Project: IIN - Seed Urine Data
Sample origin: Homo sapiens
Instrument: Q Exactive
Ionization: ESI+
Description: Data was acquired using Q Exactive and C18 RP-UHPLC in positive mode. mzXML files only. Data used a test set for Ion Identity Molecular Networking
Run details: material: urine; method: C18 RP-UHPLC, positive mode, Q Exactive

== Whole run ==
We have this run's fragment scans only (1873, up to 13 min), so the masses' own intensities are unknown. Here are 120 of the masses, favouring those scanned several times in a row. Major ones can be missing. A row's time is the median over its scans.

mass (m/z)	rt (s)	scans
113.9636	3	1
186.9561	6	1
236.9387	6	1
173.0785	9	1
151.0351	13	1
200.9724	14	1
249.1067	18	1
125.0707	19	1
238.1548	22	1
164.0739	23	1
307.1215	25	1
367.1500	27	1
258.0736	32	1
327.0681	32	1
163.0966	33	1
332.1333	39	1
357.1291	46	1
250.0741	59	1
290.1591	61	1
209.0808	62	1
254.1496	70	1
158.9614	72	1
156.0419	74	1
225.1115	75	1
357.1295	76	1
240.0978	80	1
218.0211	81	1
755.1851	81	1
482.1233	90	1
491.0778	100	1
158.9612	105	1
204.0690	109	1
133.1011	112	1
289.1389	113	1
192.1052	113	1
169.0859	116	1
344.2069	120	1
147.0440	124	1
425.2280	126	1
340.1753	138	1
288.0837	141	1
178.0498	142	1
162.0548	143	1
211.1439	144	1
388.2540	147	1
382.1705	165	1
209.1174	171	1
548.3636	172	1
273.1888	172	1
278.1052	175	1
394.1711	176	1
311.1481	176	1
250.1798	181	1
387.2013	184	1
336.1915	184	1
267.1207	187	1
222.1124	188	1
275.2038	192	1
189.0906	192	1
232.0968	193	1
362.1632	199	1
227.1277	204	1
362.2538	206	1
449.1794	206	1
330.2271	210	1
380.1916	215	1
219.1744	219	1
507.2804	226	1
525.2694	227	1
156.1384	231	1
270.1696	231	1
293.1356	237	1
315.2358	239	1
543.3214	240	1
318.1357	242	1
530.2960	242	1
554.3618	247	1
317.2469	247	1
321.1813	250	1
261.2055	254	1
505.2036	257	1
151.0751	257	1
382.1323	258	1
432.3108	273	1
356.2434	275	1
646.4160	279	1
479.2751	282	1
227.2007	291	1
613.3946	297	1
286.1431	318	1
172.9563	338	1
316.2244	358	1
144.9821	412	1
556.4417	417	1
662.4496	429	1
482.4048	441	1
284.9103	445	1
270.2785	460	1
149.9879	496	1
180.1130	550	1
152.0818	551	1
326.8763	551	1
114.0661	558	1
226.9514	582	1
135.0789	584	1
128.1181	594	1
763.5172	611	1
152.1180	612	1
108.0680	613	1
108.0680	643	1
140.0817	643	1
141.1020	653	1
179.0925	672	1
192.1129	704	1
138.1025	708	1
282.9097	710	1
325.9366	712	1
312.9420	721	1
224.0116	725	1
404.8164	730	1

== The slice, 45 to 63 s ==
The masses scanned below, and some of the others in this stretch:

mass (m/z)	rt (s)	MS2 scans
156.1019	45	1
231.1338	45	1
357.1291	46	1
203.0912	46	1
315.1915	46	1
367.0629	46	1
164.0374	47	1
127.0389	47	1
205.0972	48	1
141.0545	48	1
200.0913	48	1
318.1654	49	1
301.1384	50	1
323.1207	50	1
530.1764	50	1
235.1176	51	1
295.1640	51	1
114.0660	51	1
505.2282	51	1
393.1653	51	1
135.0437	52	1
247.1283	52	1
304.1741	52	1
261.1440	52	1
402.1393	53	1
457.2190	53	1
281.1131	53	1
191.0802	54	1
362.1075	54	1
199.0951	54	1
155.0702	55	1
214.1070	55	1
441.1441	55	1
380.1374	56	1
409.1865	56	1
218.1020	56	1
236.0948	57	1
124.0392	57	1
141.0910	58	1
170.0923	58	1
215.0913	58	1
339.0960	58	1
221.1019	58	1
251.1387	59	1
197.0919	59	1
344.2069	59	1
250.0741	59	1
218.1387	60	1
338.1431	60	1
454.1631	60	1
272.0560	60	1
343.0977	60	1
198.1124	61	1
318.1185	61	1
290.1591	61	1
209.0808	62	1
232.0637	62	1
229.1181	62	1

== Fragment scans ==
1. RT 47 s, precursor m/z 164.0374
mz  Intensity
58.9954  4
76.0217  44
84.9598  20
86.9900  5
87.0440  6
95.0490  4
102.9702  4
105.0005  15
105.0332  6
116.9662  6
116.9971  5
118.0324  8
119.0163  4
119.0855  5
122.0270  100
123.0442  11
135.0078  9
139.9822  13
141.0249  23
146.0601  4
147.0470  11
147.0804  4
C5H10NO3S+; most likely C5H9NO3S as [M+H]+. No structure assigned.
Assigned peaks: m/z 58.9954 C2H3S+; m/z 76.0217 C2H6NS+; m/z 86.9900 C3H3OS+; m/z 87.0440 C4H7O2+; m/z 105.0005 C3H5O2S+; m/z 118.0324 C4H8NOS+; m/z 119.0163 C4H7O2S+; m/z 122.0270 C3H8NO2S+
Ranked candidates for C5H9NO3S [M+H]+: 0.31 N-acetyl-l-cysteine, CC(=O)NC(CS)C(=O)O; 0.07 S-Acetyl-Cysteine, CC(=O)SCC(N)C(=O)O; 0.62 none of these

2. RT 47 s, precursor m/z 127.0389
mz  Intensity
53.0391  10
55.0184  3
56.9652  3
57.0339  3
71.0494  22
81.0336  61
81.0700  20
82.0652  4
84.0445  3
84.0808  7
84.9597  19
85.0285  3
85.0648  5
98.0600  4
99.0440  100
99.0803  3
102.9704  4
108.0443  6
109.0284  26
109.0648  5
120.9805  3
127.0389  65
The ion is C6H7O3+.
Assigned peaks: m/z 53.0391 C4H5+; m/z 71.0494 C4H7O+; m/z 81.0336 C5H5O+; m/z 99.0440 C5H7O2+; m/z 109.0284 C6H5O2+; m/z 127.0389 precursor

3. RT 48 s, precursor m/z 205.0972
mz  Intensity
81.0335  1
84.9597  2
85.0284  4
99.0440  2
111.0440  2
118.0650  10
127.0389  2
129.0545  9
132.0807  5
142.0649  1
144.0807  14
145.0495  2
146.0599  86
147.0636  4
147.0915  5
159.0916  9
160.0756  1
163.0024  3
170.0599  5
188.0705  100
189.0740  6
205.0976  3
Neutral formula C11H12N2O2 ([M+H]+); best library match Tryptophan, SMILES NC(Cc1c[nH]c2ccccc12)C(=O)O. Alternative with the same formula: O=C(O)CNCc1c[nH]c2ccccc12. Belongs to Organoheterocyclic compounds > Indoles and derivatives.
Assigned peaks: m/z 118.0650 C8H8N+; m/z 132.0807 C9H10N+; m/z 142.0649 C10H8N+; m/z 144.0807 C10H10N+; m/z 146.0599 C9H8NO+; m/z 159.0916 C10H11N2+; m/z 160.0756 C10H10NO+; m/z 170.0599 C11H8NO+; m/z 188.0705 C11H10NO2+; m/z 205.0976 precursor

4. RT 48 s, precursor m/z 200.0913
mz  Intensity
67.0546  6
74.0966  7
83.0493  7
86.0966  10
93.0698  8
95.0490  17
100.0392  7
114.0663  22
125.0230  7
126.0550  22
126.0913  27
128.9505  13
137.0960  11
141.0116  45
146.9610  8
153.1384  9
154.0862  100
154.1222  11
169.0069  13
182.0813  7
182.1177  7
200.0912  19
The ion is C9H14NO4+.
Assigned peaks: m/z 67.0546 C5H7+; m/z 83.0493 C5H7O+; m/z 86.0966 C5H12N+; m/z 93.0698 C7H9+; m/z 95.0490 C6H7O+; m/z 100.0392 C4H6NO2+; m/z 125.0230 C6H5O3+; m/z 126.0550 C6H8NO2+; m/z 126.0913 C7H12NO+; m/z 154.0862 C8H12NO2+; m/z 182.0813 C9H12NO3+; m/z 200.0912 precursor
Ranked candidates for C9H13NO4 [M+H]+: 0.25 Anticapsin, NC(CC1CCC(=O)C2OC12)C(=O)O; 0.75 none of these

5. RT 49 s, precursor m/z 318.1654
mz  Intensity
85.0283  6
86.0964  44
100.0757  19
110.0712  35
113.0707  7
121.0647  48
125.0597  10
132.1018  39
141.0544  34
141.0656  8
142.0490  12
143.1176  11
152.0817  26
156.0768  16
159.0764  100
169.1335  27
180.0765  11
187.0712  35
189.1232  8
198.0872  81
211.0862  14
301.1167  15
C13H24N3O6+; most likely C13H23N3O6 as [M+H]+. No structure assigned.
Assigned peaks: m/z 85.0283 C4H5O2+; m/z 86.0964 C5H12N+; m/z 100.0757 C5H10NO+; m/z 110.0712 C5H8N3+; m/z 113.0707 C5H9N2O+; m/z 121.0647 C8H9O+; m/z 125.0597 C7H9O2+; m/z 132.1018 C6H14NO2+; m/z 141.0544 C7H9O3+; m/z 141.0656 C6H9N2O2+; m/z 142.0490 C6H8NO3+; m/z 143.1176 C7H15N2O+; m/z 152.0817 C7H10N3O+; m/z 156.0768 C6H10N3O2+; m/z 159.0764 C6H11N2O3+; m/z 169.1335 C9H17N2O+; m/z 187.0712 C7H11N2O4+; m/z 189.1232 C8H17N2O3+; m/z 198.0872 C8H12N3O3+

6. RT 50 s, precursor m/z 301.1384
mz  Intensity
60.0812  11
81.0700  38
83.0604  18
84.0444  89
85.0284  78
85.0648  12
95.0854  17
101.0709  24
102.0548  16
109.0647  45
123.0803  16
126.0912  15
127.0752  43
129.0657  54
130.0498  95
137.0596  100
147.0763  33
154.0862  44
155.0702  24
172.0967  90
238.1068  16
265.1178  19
The ion is C13H21N2O6+. Likely class: Carboxylic acids and derivatives.
Assigned peaks: m/z 60.0812 C3H10N+; m/z 81.0700 C6H9+; m/z 83.0604 C4H7N2+; m/z 84.0444 C4H6NO+; m/z 85.0284 C4H5O2+; m/z 85.0648 C5H9O+; m/z 95.0854 C7H11+; m/z 101.0709 C4H9N2O+; m/z 102.0548 C4H8NO2+; m/z 109.0647 C7H9O+; m/z 123.0803 C8H11O+; m/z 126.0912 C7H12NO+; m/z 127.0752 C7H11O2+; m/z 129.0657 C5H9N2O2+; m/z 130.0498 C5H8NO3+; m/z 137.0596 C8H9O2+; m/z 147.0763 C5H11N2O3+; m/z 154.0862 C8H12NO2+; m/z 155.0702 C8H11O3+; m/z 172.0967 C8H14NO3+; m/z 238.1068 C12H16NO4+; m/z 265.1178 C13H17N2O4+

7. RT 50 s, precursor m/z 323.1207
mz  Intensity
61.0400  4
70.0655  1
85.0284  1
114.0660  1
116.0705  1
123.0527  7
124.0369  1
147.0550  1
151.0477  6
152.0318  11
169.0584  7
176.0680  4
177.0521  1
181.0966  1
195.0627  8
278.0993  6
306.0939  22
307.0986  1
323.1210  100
C13H20N2NaO6+; most likely C13H20N2O6 as [M+Na]+. No structure assigned. Likely class: Carboxylic acids and derivatives.
Assigned peaks: m/z 70.0655 C4H8N+; m/z 85.0284 C4H5O2+; m/z 116.0705 C5H10NO2+; m/z 123.0527 C4H8N2NaO+; m/z 151.0477 C5H8N2NaO2+; m/z 152.0318 C5H7NNaO3+; m/z 169.0584 C5H10N2NaO3+; m/z 176.0680 C8H11NNaO2+; m/z 177.0521 C8H10NaO3+; m/z 195.0627 C8H12NaO4+; m/z 278.0993 C12H17NNaO5+; m/z 306.0939 C13H17NNaO6+; m/z 323.1210 precursor

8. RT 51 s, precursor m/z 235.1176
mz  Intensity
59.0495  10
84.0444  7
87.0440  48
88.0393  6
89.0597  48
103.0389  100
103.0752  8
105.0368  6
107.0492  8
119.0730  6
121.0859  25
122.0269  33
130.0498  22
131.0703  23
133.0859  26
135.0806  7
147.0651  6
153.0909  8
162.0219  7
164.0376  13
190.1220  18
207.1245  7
The ion is C10H19O6+.
Assigned peaks: m/z 59.0495 C3H7O+; m/z 87.0440 C4H7O2+; m/z 89.0597 C4H9O2+; m/z 103.0389 C4H7O3+; m/z 103.0752 C5H11O2+; m/z 107.0492 C7H7O+; m/z 121.0859 C5H13O3+; m/z 131.0703 C6H11O3+; m/z 133.0859 C6H13O3+; m/z 135.0806 C9H11O+; m/z 147.0651 C6H11O4+; m/z 153.0909 C9H13O2+
Ranked candidates: 0.12 O=C1COCCOCCOCCOCCO1 as [M+H]+ (in silico); 0.05 O=C(CO)OCCOCCOCCOCCO as [M+H-H2O]+; 0.83 none of these

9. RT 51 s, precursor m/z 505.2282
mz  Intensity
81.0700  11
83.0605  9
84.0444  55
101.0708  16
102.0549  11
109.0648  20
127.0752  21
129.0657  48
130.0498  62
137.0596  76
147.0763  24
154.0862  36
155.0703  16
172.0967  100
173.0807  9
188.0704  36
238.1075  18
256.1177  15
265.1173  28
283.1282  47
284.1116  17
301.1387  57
C24H33N4O8+; most likely C24H32N4O8 as [M+H]+. No structure assigned. Likely class: Carboxylic acids and derivatives.
Assigned peaks: m/z 81.0700 C6H9+; m/z 83.0605 C4H7N2+; m/z 84.0444 C4H6NO+; m/z 101.0708 C4H9N2O+; m/z 102.0549 C4H8NO2+; m/z 109.0648 C7H9O+; m/z 127.0752 C7H11O2+; m/z 129.0657 C5H9N2O2+; m/z 130.0498 C5H8NO3+; m/z 137.0596 C8H9O2+; m/z 147.0763 C5H11N2O3+; m/z 154.0862 C8H12NO2+; m/z 155.0703 C8H11O3+; m/z 172.0967 C8H14NO3+; m/z 173.0807 C8H13O4+; m/z 188.0704 C11H10NO2+; m/z 238.1075 C12H16NO4+; m/z 256.1177 C12H18NO5+; m/z 265.1173 C13H17N2O4+; m/z 283.1282 C13H19N2O5+; m/z 284.1116 C11H16N4O5+•; m/z 301.1387 C13H21N2O6+

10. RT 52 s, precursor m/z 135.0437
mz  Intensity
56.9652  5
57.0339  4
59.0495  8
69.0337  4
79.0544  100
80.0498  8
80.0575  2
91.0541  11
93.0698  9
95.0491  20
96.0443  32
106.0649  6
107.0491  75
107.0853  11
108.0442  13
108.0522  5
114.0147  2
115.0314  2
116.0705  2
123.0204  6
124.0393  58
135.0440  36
The ion is C8H7O2+.
Assigned peaks: m/z 79.0544 C6H7+; m/z 91.0541 C7H7+; m/z 107.0491 C7H7O+; m/z 135.0440 precursor

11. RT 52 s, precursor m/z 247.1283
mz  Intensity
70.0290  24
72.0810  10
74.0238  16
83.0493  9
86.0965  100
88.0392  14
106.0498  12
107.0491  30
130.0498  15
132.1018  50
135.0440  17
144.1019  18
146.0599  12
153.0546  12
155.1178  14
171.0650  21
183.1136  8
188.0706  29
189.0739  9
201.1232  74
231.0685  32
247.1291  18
C10H19N2O5+; most likely C10H18N2O5 as [M+H]+. No structure assigned.
Assigned peaks: m/z 70.0290 C3H4NO+; m/z 72.0810 C4H10N+; m/z 74.0238 C2H4NO2+; m/z 83.0493 C5H7O+; m/z 86.0965 C5H12N+; m/z 88.0392 C3H6NO2+; m/z 106.0498 C3H8NO3+; m/z 107.0491 C7H7O+; m/z 130.0498 C5H8NO3+; m/z 132.1018 C6H14NO2+; m/z 135.0440 C8H7O2+; m/z 144.1019 C7H14NO2+; m/z 146.0599 C9H8NO+; m/z 153.0546 C8H9O3+; m/z 155.1178 C8H15N2O+; m/z 171.0650 C8H11O4+; m/z 183.1136 C9H15N2O2+; m/z 201.1232 C9H17N2O3+; m/z 247.1291 precursor

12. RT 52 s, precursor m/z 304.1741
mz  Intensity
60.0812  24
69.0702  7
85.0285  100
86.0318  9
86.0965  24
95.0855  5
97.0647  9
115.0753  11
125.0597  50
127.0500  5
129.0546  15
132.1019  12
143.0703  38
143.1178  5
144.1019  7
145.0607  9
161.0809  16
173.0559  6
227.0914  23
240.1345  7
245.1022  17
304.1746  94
[M+H]+ of CAR 7:1;O2, C14H25NO6 (rule-based lipid annotation).
Assigned peaks: m/z 60.0812 C3H10N+; m/z 69.0702 C5H9+; m/z 85.0285 C4H5O2+; m/z 86.0965 C5H12N+; m/z 95.0855 C7H11+; m/z 97.0647 C6H9O+; m/z 115.0753 C6H11O2+; m/z 125.0597 C7H9O2+; m/z 129.0546 C6H9O3+; m/z 132.1019 C6H14NO2+; m/z 143.0703 C7H11O3+; m/z 144.1019 C7H14NO2+; m/z 161.0809 C7H13O4+; m/z 227.0914 C11H15O5+; m/z 245.1022 C11H17O6+; m/z 304.1746 precursor

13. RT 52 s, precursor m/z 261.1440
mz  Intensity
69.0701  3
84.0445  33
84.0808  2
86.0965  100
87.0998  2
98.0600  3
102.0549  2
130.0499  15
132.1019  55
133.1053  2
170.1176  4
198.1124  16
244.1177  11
gamma-Glutamylleucine, C11H20N2O5, [M+H]+, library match (level 2). SMILES O=C(O)C(CC(C)C)NC(=O)CCC(N)C(=O)O Isomers are not excluded. Compound class: Organic acids and derivatives > Carboxylic acids and derivatives.
Assigned peaks: m/z 84.0445 C4H6NO+; m/z 86.0965 C5H12N+; m/z 102.0549 C4H8NO2+; m/z 130.0499 C5H8NO3+; m/z 132.1019 C6H14NO2+; m/z 170.1176 C9H16NO2+; m/z 198.1124 C10H16NO3+; m/z 244.1177 C11H18NO5+

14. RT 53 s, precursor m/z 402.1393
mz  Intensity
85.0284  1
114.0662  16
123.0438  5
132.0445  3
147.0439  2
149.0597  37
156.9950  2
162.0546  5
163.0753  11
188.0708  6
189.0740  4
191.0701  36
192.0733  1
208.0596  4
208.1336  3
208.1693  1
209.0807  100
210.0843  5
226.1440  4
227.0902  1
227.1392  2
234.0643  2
C17H24NO10+; most likely C17H20O10 as [M+NH4]+. No structure assigned.
Assigned peaks: m/z 123.0438 C7H7O2+; m/z 149.0597 C9H9O2+; m/z 162.0546 C9H8NO2+; m/z 163.0753 C10H11O2+; m/z 188.0708 C11H10NO2+; m/z 191.0701 C11H11O3+; m/z 209.0807 C11H13O4+
Ranked candidates for C17H20O10 [M+NH4]+: 0.18 O=C1CCC(Cc2ccc(O)c(OC3OC(C(=O)O)C(O)C(O)C3O)c2)O1; 0.10 O=C1CCC(Cc2ccc(OC3OC(C(=O)O)C(O)C(O)C3O)c(O)c2)O1; 0.72 none of these

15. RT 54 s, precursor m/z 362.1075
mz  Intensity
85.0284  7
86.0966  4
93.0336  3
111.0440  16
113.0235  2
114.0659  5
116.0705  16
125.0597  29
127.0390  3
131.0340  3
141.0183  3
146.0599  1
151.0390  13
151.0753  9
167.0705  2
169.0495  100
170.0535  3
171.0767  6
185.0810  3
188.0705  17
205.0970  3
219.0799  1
C14H20NO10+; most likely C14H16O10 as [M+NH4]+. No structure assigned.
Assigned peaks: m/z 85.0284 C4H5O2+; m/z 111.0440 C6H7O2+; m/z 125.0597 C7H9O2+; m/z 151.0390 C8H7O3+; m/z 151.0753 C9H11O2+; m/z 169.0495 C8H9O4+; m/z 188.0705 C11H10NO2+
Ranked candidates for C14H16O10 [M+NH4]+: 0.07 Vanillic acid 4-O-glucuronide, COc1cc(C(=O)O)ccc1OC1OC(C(=O)O)C(O)C(O)C1O; 0.06 Vanillic acid glucuronide, COc1cc(C(=O)OC2OC(C(=O)O)C(O)C(O)C2O)ccc1O; 0.87 none of these

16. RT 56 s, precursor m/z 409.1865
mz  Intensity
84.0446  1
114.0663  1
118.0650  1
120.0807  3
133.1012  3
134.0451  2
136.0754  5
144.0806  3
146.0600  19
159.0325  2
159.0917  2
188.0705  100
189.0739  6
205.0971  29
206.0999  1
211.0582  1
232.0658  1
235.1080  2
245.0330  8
The ion is C22H25N4O4+. Likely class: Indoles and derivatives.
Assigned peaks: m/z 136.0754 C8H10NO+; m/z 146.0600 C9H8NO+; m/z 188.0705 C11H10NO2+; m/z 205.0971 C11H13N2O2+

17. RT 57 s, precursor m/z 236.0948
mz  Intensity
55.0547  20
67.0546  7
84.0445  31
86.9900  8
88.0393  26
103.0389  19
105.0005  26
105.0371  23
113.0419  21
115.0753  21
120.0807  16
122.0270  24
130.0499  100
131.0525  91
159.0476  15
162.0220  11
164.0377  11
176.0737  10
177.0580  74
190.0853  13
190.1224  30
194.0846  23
C9H18NO4S+; most likely C9H17NO4S as [M+H]+. No structure assigned. Likely class: Carboxylic acids and derivatives.
Assigned peaks: m/z 55.0547 C4H7+; m/z 67.0546 C5H7+; m/z 84.0445 C4H6NO+; m/z 86.9900 C3H3OS+; m/z 88.0393 C3H6NO2+; m/z 103.0389 C4H7O3+; m/z 105.0005 C3H5O2S+; m/z 105.0371 C4H9OS+; m/z 113.0419 C6H9S+; m/z 115.0753 C6H11O2+; m/z 120.0807 C8H10N+; m/z 122.0270 C3H8NO2S+; m/z 130.0499 C5H8NO3+; m/z 131.0525 C6H11OS+; m/z 159.0476 C7H11O2S+; m/z 162.0220 C5H8NO3S+; m/z 164.0377 C5H10NO3S+; m/z 176.0737 C7H14NO2S+; m/z 177.0580 C7H13O3S+; m/z 194.0846 C7H16NO3S+
Ranked candidates for C9H17NO4S [M+H]+: 0.12 2-acetamido-3-(4-hydroxybutan-2-ylsulfanyl)propanoic acid, CC(=O)NC(CSC(C)CCO)C(=O)O; 0.05 CC(=O)NC(CSCC(C)CO)C(=O)O; 0.83 none of these

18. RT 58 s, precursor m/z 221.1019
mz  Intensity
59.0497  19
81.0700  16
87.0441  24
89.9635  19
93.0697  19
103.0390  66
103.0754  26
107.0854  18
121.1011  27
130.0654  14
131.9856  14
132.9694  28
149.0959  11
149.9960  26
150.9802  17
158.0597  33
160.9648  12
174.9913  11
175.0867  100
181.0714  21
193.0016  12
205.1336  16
The ion is C9H17O6+. A better scan would help confirm this.

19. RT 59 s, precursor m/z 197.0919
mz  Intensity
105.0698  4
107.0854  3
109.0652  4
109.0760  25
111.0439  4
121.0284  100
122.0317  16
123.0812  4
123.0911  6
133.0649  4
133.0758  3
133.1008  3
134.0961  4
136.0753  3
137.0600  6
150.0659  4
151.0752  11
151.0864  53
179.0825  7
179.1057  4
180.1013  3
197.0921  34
The ion is C9H13N2O3+.
Assigned peaks: m/z 105.0698 C8H9+; m/z 109.0760 C6H9N2+; m/z 111.0439 C6H7O2+; m/z 121.0284 C7H5O2+; m/z 123.0812 C8H11O+; m/z 123.0911 C7H11N2+; m/z 137.0600 C8H9O2+; m/z 151.0864 C8H11N2O+; m/z 179.0825 C9H11N2O2+; m/z 197.0921 precursor

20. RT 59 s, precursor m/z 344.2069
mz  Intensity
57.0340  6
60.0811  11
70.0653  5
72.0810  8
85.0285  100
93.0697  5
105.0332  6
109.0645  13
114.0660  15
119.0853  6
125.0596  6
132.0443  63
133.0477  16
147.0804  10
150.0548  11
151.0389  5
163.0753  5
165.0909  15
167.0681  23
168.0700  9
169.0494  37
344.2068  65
[M+H]+ of CAR 10:2;O2, C17H29NO6 (rule-based lipid annotation). Only the carbons, unsaturation and extra oxygens of the chain are known.
Assigned peaks: m/z 57.0340 C3H5O+; m/z 60.0811 C3H10N+; m/z 70.0653 C4H8N+; m/z 72.0810 C4H10N+; m/z 85.0285 C4H5O2+; m/z 93.0697 C7H9+; m/z 105.0332 C7H5O+; m/z 109.0645 C7H9O+; m/z 119.0853 C9H11+; m/z 125.0596 C7H9O2+; m/z 132.0443 C8H6NO+; m/z 147.0804 C10H11O+; m/z 150.0548 C8H8NO2+; m/z 151.0389 C8H7O3+; m/z 163.0753 C10H11O2+; m/z 165.0909 C10H13O2+; m/z 169.0494 C8H9O4+; m/z 344.2068 precursor

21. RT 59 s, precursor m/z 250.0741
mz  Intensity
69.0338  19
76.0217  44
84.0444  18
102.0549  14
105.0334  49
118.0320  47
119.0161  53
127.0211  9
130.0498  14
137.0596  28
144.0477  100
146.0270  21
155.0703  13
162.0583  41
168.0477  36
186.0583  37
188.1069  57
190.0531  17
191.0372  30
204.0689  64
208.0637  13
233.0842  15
C9H16NO5S+; most likely C9H15NO5S as [M+H]+. No structure assigned. Likely class: Carboxylic acids and derivatives.
Assigned peaks: m/z 69.0338 C4H5O+; m/z 76.0217 C2H6NS+; m/z 84.0444 C4H6NO+; m/z 102.0549 C4H8NO2+; m/z 105.0334 C7H5O+; m/z 118.0320 C4H8NOS+; m/z 119.0161 C4H7O2S+; m/z 127.0211 C6H7OS+; m/z 130.0498 C5H8NO3+; m/z 137.0596 C8H9O2+; m/z 144.0477 C6H10NOS+; m/z 146.0270 C5H8NO2S+; m/z 155.0703 C8H11O3+; m/z 162.0583 C6H12NO2S+; m/z 168.0477 C8H10NOS+; m/z 186.0583 C8H12NO2S+; m/z 190.0531 C7H12NO3S+; m/z 191.0372 C7H11O4S+; m/z 204.0689 C8H14NO3S+; m/z 208.0637 C7H14NO4S+
Ranked candidates for C9H15NO5S [M+H]+: 0.15 CC(=O)NC(CSCC(C)C(=O)O)C(=O)O; 0.10 3-[(2R)-2-acetamido-2-carboxyethyl]sulfanylbutanoic acid, CC(=O)NC(CSC(C)CC(=O)O)C(=O)O; 0.75 none of these

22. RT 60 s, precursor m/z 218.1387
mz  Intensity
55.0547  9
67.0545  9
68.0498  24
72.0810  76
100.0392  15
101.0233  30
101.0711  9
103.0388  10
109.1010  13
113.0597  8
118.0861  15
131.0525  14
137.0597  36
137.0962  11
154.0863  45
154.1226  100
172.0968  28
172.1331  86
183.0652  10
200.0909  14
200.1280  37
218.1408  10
The ion is C10H20NO4+. Likely class: Carboxylic acids and derivatives.
Assigned peaks: m/z 55.0547 C4H7+; m/z 67.0545 C5H7+; m/z 68.0498 C4H6N+; m/z 72.0810 C4H10N+; m/z 100.0392 C4H6NO2+; m/z 101.0233 C4H5O3+; m/z 103.0388 C4H7O3+; m/z 109.1010 C8H13+; m/z 113.0597 C6H9O2+; m/z 118.0861 C5H12NO2+; m/z 137.0597 C8H9O2+; m/z 137.0962 C9H13O+; m/z 154.0863 C8H12NO2+; m/z 154.1226 C9H16NO+; m/z 172.0968 C8H14NO3+; m/z 172.1331 C9H18NO2+; m/z 200.1280 C10H18NO3+; m/z 218.1408 precursor

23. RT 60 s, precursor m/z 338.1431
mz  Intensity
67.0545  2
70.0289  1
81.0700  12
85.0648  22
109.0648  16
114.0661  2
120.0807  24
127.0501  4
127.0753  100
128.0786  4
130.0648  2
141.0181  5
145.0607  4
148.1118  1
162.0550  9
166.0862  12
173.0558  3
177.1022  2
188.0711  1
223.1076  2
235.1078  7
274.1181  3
The ion is C13H24NO9+.
Assigned peaks: m/z 81.0700 C6H9+; m/z 85.0648 C5H9O+; m/z 109.0648 C7H9O+; m/z 127.0753 C7H11O2+; m/z 141.0181 C6H5O4+; m/z 162.0550 C9H8NO2+; m/z 166.0862 C9H12NO2+

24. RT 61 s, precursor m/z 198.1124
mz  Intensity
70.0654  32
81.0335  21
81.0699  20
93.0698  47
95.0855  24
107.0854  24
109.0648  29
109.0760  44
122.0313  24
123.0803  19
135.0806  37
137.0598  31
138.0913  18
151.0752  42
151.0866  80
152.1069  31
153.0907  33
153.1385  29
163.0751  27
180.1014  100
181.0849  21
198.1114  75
The ion is C10H16NO3+.
Assigned peaks: m/z 70.0654 C4H8N+; m/z 81.0335 C5H5O+; m/z 81.0699 C6H9+; m/z 93.0698 C7H9+; m/z 95.0855 C7H11+; m/z 107.0854 C8H11+; m/z 109.0648 C7H9O+; m/z 123.0803 C8H11O+; m/z 135.0806 C9H11O+; m/z 137.0598 C8H9O2+; m/z 138.0913 C8H12NO+; m/z 151.0752 C9H11O2+; m/z 152.1069 C9H14NO+; m/z 153.0907 C9H13O2+; m/z 163.0751 C10H11O2+; m/z 180.1014 C10H14NO2+; m/z 198.1114 precursor

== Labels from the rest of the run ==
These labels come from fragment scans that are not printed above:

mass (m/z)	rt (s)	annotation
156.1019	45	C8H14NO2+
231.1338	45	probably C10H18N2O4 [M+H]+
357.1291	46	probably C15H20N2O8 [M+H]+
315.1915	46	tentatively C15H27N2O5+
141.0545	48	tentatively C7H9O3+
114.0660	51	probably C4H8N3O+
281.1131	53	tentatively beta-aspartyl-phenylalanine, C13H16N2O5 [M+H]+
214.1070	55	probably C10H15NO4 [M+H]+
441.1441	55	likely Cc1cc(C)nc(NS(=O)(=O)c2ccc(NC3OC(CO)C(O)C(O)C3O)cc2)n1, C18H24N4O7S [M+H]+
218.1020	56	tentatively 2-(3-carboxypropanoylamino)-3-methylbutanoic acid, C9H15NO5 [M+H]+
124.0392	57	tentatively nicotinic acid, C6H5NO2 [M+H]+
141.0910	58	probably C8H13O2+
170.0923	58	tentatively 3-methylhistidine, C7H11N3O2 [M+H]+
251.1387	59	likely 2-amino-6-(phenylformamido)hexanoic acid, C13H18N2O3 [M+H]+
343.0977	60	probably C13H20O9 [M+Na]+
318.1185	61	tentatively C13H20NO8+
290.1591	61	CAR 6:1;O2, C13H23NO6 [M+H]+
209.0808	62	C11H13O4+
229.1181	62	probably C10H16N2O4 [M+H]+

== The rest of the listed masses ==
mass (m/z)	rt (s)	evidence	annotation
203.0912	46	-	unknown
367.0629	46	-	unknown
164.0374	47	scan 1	probably C5H9NO3S [M+H]+
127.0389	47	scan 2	C6H7O3+
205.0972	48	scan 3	putatively Tryptophan or an isomer, C11H12N2O2 [M+H]+
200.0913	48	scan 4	C9H14NO4+
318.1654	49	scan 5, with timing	probably [M+NH4]+ of the molecule that gives 323.1207 (C13H20N2O6)
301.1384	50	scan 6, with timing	probably [M+H]+ of the molecule that gives 323.1207 (C13H20N2O6)
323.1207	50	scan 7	probably C13H20N2O6 [M+Na]+
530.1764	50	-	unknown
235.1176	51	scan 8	C10H19O6+
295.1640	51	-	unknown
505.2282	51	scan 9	probably C24H32N4O8 [M+H]+
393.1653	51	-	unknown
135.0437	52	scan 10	C8H7O2+
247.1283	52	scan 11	probably C10H18N2O5 [M+H]+
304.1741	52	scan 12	CAR 7:1;O2, C14H25NO6 [M+H]+
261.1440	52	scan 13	putatively gamma-Glutamylleucine or an isomer, C11H20N2O5 [M+H]+
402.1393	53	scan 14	probably C17H20O10 [M+NH4]+
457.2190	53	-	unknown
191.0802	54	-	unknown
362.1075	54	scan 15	probably C14H16O10 [M+NH4]+
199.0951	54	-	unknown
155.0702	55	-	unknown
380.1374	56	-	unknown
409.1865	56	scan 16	C22H25N4O4+
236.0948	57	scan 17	probably C9H17NO4S [M+H]+
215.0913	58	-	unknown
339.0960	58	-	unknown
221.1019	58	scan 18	probably C9H17O6+
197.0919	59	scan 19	C9H13N2O3+
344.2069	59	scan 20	CAR 10:2;O2, C17H29NO6 [M+H]+
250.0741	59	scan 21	probably C9H15NO5S [M+H]+
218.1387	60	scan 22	C10H20NO4+
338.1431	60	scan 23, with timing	probably [M+NH4]+ of the molecule that gives 343.0977 (C13H20O9)
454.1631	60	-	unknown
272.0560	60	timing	probably [M+Na]+ of the molecule that gives 250.0741 (C9H15NO5S)
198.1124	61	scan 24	C10H16NO3+
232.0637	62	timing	probably [M+H-H2O]+ of the molecule that gives 250.0741 (C9H15NO5S)

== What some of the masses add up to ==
- At 50 s, 3 masses probably come from one molecule, C13H20N2O6: 323.1207 [M+Na]+, 301.1384 [M+H]+ and 318.1654 [M+NH4]+.
- At 59 s, 3 masses probably come from one molecule, C9H15NO5S: 250.0741 [M+H]+, 272.0560 [M+Na]+ and 232.0637 [M+H-H2O]+.
- At 60 s, 2 masses probably come from one molecule, C13H20O9: 343.0977 [M+Na]+ and 338.1431 [M+NH4]+.